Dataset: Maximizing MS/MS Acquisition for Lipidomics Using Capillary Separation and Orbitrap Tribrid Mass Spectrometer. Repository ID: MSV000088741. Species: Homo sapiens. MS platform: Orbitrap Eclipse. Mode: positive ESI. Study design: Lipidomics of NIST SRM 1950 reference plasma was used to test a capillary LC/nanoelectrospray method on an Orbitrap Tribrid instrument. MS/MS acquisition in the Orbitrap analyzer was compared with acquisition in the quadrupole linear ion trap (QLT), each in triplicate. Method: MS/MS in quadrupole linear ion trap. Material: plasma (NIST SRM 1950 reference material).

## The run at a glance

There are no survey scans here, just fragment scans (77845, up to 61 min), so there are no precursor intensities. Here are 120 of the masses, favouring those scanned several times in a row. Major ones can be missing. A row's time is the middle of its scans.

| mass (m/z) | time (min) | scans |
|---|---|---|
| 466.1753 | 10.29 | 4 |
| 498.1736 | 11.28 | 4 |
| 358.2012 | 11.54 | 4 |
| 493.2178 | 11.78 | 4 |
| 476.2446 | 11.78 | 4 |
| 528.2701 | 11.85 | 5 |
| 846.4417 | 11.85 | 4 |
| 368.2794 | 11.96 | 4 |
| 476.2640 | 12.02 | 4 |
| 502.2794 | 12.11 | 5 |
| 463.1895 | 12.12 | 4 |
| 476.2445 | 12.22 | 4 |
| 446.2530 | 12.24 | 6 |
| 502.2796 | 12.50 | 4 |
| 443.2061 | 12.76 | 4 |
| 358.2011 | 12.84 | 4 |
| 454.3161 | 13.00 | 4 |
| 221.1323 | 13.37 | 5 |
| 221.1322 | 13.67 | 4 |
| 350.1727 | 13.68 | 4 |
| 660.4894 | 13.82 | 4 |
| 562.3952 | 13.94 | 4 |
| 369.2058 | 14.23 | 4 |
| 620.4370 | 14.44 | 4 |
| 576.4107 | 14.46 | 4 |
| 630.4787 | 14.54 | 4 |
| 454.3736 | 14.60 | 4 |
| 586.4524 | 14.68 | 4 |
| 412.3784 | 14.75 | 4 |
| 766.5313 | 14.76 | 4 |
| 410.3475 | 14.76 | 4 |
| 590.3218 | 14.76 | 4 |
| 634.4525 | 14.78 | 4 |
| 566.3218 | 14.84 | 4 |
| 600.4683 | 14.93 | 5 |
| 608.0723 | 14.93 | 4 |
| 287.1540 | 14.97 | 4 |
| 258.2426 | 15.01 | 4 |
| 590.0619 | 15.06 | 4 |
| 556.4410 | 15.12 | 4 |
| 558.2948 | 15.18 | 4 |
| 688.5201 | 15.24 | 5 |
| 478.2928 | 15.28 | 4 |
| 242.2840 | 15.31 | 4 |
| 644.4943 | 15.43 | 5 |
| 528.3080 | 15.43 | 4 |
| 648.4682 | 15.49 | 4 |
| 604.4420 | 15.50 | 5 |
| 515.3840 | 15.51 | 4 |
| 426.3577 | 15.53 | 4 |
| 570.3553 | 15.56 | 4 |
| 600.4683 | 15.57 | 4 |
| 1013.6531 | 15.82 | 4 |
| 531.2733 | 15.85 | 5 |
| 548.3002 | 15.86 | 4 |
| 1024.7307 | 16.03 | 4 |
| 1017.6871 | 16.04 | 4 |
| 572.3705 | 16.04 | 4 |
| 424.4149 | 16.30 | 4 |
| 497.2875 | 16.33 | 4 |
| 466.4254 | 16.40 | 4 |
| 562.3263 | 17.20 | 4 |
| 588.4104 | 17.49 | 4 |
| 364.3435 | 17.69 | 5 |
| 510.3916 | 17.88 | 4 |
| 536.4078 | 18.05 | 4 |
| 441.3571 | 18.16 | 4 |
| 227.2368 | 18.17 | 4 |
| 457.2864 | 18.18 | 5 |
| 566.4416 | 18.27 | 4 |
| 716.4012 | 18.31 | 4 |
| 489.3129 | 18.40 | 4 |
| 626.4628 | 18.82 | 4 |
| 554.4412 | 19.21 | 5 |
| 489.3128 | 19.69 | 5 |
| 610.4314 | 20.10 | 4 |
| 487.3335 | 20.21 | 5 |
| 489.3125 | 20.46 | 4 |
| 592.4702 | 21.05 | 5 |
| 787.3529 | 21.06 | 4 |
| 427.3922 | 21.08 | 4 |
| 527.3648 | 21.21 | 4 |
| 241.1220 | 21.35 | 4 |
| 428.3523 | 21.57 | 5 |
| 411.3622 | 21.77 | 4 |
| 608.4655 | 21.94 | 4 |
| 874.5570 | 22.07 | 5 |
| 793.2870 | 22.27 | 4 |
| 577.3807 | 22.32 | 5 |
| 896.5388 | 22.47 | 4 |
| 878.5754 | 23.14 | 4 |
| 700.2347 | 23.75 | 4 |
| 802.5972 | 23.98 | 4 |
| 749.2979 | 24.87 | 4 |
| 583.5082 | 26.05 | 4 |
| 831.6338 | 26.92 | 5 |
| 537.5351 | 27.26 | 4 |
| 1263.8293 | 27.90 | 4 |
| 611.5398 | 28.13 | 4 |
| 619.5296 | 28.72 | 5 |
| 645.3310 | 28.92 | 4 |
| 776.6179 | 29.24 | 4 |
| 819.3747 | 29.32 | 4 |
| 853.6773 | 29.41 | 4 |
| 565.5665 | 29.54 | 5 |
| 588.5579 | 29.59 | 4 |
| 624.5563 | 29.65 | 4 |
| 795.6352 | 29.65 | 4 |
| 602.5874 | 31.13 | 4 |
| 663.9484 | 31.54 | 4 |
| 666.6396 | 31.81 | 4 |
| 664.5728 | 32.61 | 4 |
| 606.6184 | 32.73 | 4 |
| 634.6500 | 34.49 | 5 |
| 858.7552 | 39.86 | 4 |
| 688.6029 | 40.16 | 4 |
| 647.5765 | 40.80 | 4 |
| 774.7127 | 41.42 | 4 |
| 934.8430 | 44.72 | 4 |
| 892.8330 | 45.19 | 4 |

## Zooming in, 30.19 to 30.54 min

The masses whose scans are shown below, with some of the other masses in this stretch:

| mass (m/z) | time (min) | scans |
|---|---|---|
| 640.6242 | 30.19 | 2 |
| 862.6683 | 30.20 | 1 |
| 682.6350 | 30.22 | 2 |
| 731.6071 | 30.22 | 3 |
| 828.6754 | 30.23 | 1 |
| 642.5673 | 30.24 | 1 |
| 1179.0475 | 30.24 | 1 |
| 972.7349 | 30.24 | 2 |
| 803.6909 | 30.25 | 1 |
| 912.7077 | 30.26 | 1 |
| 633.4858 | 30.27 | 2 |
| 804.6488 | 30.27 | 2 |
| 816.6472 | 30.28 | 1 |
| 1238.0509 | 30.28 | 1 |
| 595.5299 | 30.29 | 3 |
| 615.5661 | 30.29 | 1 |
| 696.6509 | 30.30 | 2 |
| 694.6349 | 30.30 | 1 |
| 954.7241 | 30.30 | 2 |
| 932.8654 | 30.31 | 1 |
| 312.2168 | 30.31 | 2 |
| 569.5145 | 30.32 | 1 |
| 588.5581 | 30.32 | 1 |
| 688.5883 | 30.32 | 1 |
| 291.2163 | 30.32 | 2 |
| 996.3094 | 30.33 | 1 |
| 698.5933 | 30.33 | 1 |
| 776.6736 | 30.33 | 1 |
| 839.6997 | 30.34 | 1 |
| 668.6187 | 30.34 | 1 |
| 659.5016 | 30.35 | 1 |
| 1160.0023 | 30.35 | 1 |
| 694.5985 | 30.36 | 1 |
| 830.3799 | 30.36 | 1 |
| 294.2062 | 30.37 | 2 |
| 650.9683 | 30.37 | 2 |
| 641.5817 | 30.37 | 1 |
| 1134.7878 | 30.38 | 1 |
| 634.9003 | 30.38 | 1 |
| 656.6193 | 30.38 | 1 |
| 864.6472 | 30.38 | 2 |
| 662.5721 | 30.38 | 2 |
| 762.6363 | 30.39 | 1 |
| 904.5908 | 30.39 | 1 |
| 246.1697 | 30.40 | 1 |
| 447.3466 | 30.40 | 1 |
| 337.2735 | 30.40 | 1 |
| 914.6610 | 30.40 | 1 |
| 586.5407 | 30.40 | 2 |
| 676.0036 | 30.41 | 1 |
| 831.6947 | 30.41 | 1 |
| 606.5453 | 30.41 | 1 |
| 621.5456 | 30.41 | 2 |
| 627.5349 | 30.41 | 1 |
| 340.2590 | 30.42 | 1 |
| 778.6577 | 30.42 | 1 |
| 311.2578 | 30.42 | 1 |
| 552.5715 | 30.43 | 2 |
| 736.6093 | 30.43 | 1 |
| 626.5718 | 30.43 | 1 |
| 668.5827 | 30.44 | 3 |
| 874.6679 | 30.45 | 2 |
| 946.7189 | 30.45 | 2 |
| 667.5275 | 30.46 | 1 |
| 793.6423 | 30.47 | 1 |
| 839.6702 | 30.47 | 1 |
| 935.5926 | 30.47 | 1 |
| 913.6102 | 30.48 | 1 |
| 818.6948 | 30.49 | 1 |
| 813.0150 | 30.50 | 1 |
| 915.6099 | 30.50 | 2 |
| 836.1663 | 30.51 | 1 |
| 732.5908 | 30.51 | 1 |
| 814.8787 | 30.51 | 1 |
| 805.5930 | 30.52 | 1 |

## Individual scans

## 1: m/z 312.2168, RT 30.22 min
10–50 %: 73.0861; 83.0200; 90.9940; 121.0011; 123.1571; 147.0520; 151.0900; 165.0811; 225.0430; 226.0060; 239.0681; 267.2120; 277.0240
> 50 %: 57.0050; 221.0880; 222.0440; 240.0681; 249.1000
Tentative composition C17H30NO4+. A better scan would help confirm this. Some main peaks are unassigned, so the spectrum may be mixed.

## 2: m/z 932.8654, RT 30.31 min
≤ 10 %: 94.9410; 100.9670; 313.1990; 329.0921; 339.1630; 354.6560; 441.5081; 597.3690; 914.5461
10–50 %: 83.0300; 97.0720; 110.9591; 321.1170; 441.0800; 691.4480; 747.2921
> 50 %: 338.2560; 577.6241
Tentative composition C59H114NO6+.

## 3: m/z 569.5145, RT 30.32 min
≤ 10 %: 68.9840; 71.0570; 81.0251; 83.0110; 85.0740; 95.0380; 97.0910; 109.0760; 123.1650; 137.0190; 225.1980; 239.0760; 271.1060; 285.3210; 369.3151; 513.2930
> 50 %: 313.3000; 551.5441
Composition C35H69O5+; not identified further. A better scan would help confirm this. Some main peaks are unassigned, so the spectrum may be mixed.

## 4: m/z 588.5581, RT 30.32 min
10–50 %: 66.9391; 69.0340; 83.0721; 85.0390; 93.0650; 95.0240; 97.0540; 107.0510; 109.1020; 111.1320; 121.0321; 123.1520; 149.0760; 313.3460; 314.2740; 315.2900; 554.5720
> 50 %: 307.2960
No confident formula. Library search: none.

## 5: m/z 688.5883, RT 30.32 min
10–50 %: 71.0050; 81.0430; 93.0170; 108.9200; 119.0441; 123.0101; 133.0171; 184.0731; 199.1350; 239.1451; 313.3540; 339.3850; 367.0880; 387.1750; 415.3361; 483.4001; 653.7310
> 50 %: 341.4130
Tentative composition C43H78NO5+. Some main peaks are unassigned, so the spectrum may be mixed.

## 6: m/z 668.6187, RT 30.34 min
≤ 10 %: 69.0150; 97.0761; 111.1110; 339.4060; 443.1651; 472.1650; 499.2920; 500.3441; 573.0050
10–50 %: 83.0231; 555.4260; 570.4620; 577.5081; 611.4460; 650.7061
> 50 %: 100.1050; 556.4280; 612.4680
Tentative composition C41H82NO5+.

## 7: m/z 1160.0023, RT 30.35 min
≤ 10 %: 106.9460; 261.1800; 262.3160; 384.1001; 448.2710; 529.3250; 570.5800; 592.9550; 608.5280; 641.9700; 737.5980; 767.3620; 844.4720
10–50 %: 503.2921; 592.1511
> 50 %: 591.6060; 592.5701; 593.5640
Tentative composition C70H136NaO10+. This ion alone may not settle the call. Some main peaks are unassigned, so the spectrum may be mixed.

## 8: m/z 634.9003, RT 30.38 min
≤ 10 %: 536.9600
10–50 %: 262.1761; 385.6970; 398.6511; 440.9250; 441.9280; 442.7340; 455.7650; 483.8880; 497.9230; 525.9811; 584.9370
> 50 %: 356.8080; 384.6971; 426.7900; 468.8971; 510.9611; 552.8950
Likely inorganic or metal-containing ion. Estimated probability 0.65.

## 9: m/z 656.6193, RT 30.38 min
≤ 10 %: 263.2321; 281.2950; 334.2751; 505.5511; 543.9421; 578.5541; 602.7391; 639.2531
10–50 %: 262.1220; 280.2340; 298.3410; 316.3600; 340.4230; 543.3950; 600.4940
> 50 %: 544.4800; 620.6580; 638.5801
Tentative composition C40H82NO5+. Some main peaks are unassigned, so the spectrum may be mixed.

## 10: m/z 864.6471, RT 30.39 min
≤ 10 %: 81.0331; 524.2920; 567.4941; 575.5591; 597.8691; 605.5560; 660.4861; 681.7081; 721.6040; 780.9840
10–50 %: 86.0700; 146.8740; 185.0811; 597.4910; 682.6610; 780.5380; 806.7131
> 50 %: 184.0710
Composition C50H91NO8P+; not identified further.

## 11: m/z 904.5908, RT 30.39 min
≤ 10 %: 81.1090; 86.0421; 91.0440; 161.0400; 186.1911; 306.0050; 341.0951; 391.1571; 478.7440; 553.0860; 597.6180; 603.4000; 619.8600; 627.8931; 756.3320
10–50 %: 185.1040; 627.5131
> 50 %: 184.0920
Tentative composition C47H87NO13P+. Some main peaks are unassigned, so the spectrum may be mixed.

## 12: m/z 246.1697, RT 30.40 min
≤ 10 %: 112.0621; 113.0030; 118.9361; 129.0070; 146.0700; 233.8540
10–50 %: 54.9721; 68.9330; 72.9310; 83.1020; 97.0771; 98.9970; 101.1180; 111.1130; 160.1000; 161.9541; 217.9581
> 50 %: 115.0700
Tentative composition C12H24NO4+. Some main peaks are unassigned, so the spectrum may be mixed.

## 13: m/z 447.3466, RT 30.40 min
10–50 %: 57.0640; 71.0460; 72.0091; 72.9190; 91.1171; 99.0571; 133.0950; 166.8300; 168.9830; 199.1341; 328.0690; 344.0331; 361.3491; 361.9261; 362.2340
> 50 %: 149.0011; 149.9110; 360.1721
Tentative composition C28H47O4+. Some main peaks are unassigned, so the spectrum may be mixed.

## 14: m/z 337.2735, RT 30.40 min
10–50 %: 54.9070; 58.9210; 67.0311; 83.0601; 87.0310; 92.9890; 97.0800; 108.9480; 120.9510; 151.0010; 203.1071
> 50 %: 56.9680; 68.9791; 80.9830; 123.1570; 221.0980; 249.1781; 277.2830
Tentative composition C21H37O3+. May be an in-source fragment. Some main peaks are unassigned, so the spectrum may be mixed.

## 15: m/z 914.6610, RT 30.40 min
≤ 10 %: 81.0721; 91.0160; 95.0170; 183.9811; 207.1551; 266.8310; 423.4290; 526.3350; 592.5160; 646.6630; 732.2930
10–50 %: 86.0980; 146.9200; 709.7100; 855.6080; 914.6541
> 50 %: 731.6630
Tentatively the lipid PC 44:5 (C52H94NO8P, [M+Na]+). Estimated probability 0.57.
Peaks:
914.6541 = precursor
855.6080 = C49H87NNaO7P+•
709.7100 = C49H91NO+•

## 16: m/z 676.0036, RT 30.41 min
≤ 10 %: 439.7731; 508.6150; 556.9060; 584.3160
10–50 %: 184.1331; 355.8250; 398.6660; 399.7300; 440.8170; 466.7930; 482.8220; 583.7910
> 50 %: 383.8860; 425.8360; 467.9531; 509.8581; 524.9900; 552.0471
Likely inorganic or metal-containing ion. Estimated probability 0.65.

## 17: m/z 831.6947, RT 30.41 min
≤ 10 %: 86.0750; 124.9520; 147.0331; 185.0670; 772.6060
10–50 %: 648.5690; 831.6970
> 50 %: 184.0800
Tentative composition C47H96N2O7P+. A better scan would help confirm this.

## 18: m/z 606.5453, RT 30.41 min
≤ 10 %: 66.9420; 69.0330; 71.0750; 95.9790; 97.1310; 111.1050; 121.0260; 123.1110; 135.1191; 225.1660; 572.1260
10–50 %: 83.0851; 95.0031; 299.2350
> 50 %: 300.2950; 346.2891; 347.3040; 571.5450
No confident formula. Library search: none.

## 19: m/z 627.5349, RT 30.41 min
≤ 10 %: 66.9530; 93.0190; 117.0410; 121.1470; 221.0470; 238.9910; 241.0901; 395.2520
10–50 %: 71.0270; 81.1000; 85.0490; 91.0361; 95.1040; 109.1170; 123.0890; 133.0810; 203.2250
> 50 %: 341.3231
Tentative composition C41H71O4+.

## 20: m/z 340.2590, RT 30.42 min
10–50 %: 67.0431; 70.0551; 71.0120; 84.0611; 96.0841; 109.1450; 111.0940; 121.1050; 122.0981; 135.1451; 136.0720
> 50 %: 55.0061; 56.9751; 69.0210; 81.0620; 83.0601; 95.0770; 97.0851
No confident formula. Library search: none.

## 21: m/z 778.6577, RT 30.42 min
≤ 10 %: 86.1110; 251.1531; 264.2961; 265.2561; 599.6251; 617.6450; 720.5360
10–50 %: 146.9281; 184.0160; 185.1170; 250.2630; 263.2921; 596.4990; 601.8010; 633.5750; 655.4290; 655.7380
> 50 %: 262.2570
Tentative composition C47H88NO7+. A better scan would help confirm this. Some main peaks are unassigned, so the spectrum may be mixed.

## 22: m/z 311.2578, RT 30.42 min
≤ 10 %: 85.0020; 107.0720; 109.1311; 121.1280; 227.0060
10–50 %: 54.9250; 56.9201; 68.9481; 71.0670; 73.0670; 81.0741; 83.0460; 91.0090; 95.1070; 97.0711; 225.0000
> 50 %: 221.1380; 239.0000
Tentative composition C19H35O3+. Some main peaks are unassigned, so the spectrum may be mixed.

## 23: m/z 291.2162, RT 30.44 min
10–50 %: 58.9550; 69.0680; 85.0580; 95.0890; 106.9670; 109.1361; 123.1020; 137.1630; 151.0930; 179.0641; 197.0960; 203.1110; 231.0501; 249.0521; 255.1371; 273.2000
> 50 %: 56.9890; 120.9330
No confident formula. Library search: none.

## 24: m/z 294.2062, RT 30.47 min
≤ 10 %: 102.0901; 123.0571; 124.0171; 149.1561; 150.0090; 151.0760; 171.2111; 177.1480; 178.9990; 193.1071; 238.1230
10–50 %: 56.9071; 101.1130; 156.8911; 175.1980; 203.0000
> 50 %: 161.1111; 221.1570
Tentative composition C17H28NO3+. Some main peaks are unassigned, so the spectrum may be mixed.

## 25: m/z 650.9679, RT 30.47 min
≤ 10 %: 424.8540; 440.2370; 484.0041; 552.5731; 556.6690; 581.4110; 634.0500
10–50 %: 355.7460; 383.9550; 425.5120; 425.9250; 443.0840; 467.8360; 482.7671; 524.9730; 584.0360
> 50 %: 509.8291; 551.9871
Likely inorganic or metal-containing ion. Estimated probability 0.65.

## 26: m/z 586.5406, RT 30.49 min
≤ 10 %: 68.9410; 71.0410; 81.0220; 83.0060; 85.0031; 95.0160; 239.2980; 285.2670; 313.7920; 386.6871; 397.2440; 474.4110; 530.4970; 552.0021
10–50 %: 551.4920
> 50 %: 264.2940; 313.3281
Composition C35H72NO5+; not identified further. A better scan would help confirm this. Some main peaks are unassigned, so the spectrum may be mixed.

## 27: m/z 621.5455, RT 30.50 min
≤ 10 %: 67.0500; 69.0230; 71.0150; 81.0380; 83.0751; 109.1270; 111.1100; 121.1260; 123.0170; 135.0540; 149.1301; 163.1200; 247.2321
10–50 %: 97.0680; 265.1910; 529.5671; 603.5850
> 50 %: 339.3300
Composition C39H73O5+; not identified further. A better scan would help confirm this. Some main peaks are unassigned, so the spectrum may be mixed.

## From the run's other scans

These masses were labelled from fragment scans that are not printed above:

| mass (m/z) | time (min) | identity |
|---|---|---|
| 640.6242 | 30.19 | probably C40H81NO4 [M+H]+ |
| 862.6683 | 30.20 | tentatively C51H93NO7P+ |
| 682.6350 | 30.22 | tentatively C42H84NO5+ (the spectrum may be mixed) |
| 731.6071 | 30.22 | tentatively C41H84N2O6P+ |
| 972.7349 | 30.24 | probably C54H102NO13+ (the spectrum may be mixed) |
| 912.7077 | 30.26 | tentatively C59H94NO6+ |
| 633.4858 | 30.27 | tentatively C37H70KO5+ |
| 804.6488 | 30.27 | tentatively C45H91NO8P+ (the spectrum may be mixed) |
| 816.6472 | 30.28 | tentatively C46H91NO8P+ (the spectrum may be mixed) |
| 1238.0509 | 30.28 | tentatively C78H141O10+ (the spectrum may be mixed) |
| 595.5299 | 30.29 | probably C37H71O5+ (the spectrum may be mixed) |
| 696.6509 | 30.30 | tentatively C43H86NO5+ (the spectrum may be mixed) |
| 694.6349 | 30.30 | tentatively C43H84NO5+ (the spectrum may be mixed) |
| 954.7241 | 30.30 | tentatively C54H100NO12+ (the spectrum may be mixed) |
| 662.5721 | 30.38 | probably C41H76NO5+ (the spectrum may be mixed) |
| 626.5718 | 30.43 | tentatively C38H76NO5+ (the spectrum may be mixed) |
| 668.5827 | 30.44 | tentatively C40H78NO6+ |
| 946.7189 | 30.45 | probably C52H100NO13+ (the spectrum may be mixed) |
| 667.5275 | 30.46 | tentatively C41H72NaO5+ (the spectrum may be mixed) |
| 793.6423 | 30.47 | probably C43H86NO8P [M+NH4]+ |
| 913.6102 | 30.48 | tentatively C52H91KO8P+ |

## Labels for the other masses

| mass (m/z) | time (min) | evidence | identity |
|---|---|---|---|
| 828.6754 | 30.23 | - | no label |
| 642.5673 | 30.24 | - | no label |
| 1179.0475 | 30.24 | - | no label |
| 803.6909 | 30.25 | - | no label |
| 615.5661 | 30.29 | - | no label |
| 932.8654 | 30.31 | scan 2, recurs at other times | tentatively C59H114NO6+ (perhaps background, or a peak's tail) |
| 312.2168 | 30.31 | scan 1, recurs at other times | tentatively C17H30NO4+ (the spectrum may be mixed) (perhaps background, or a peak's tail) |
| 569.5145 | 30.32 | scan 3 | probably C35H69O5+ (the spectrum may be mixed) |
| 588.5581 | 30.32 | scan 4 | no label |
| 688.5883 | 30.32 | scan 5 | tentatively C43H78NO5+ (the spectrum may be mixed) |
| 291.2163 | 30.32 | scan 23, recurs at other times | no label (perhaps background, or a peak's tail) |
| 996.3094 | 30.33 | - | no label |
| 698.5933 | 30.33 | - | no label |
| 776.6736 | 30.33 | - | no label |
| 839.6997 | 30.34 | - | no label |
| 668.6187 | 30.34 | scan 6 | tentatively C41H82NO5+ |
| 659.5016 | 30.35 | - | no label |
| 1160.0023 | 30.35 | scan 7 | tentatively C70H136NaO10+ (the spectrum may be mixed) |
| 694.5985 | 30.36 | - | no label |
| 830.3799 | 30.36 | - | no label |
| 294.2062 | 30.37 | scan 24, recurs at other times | tentatively C17H28NO3+ (the spectrum may be mixed) (perhaps background, or a peak's tail) |
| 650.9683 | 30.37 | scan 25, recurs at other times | probably an inorganic or metal-containing ion (perhaps background, or a peak's tail) |
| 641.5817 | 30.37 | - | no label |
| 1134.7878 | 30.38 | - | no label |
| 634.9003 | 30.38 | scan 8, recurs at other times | probably an inorganic or metal-containing ion (perhaps background, or a peak's tail) |
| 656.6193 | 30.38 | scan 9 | tentatively C40H82NO5+ (the spectrum may be mixed) |
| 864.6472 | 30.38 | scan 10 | probably C50H91NO8P+ |
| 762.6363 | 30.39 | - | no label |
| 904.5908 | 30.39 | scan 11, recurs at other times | tentatively C47H87NO13P+ (the spectrum may be mixed) (perhaps background, or a peak's tail) |
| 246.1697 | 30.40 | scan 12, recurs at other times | tentatively C12H24NO4+ (the spectrum may be mixed) (perhaps background, or a peak's tail) |
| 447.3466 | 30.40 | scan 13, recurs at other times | tentatively C28H47O4+ (the spectrum may be mixed) (perhaps background, or a peak's tail) |
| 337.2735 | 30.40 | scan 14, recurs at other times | tentatively C21H37O3+ (the spectrum may be mixed) (perhaps background, or a peak's tail) |
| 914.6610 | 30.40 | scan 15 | tentatively PC 44:5, C52H94NO8P [M+Na]+ |
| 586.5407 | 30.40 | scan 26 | probably C35H72NO5+ (the spectrum may be mixed) |
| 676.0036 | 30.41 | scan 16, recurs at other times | probably an inorganic or metal-containing ion (perhaps background, or a peak's tail) |
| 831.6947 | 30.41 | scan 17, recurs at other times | tentatively C47H96N2O7P+ (perhaps background, or a peak's tail) |
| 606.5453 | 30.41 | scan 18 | no label |
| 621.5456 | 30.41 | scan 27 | probably C39H73O5+ (the spectrum may be mixed) |
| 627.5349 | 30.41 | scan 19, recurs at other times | tentatively C41H71O4+ (perhaps background, or a peak's tail) |
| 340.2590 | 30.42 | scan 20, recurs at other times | no label (perhaps background, or a peak's tail) |
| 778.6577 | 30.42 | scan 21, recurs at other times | tentatively C47H88NO7+ (the spectrum may be mixed) (perhaps background, or a peak's tail) |
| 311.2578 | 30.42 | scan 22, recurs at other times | tentatively C19H35O3+ (the spectrum may be mixed) (perhaps background, or a peak's tail) |
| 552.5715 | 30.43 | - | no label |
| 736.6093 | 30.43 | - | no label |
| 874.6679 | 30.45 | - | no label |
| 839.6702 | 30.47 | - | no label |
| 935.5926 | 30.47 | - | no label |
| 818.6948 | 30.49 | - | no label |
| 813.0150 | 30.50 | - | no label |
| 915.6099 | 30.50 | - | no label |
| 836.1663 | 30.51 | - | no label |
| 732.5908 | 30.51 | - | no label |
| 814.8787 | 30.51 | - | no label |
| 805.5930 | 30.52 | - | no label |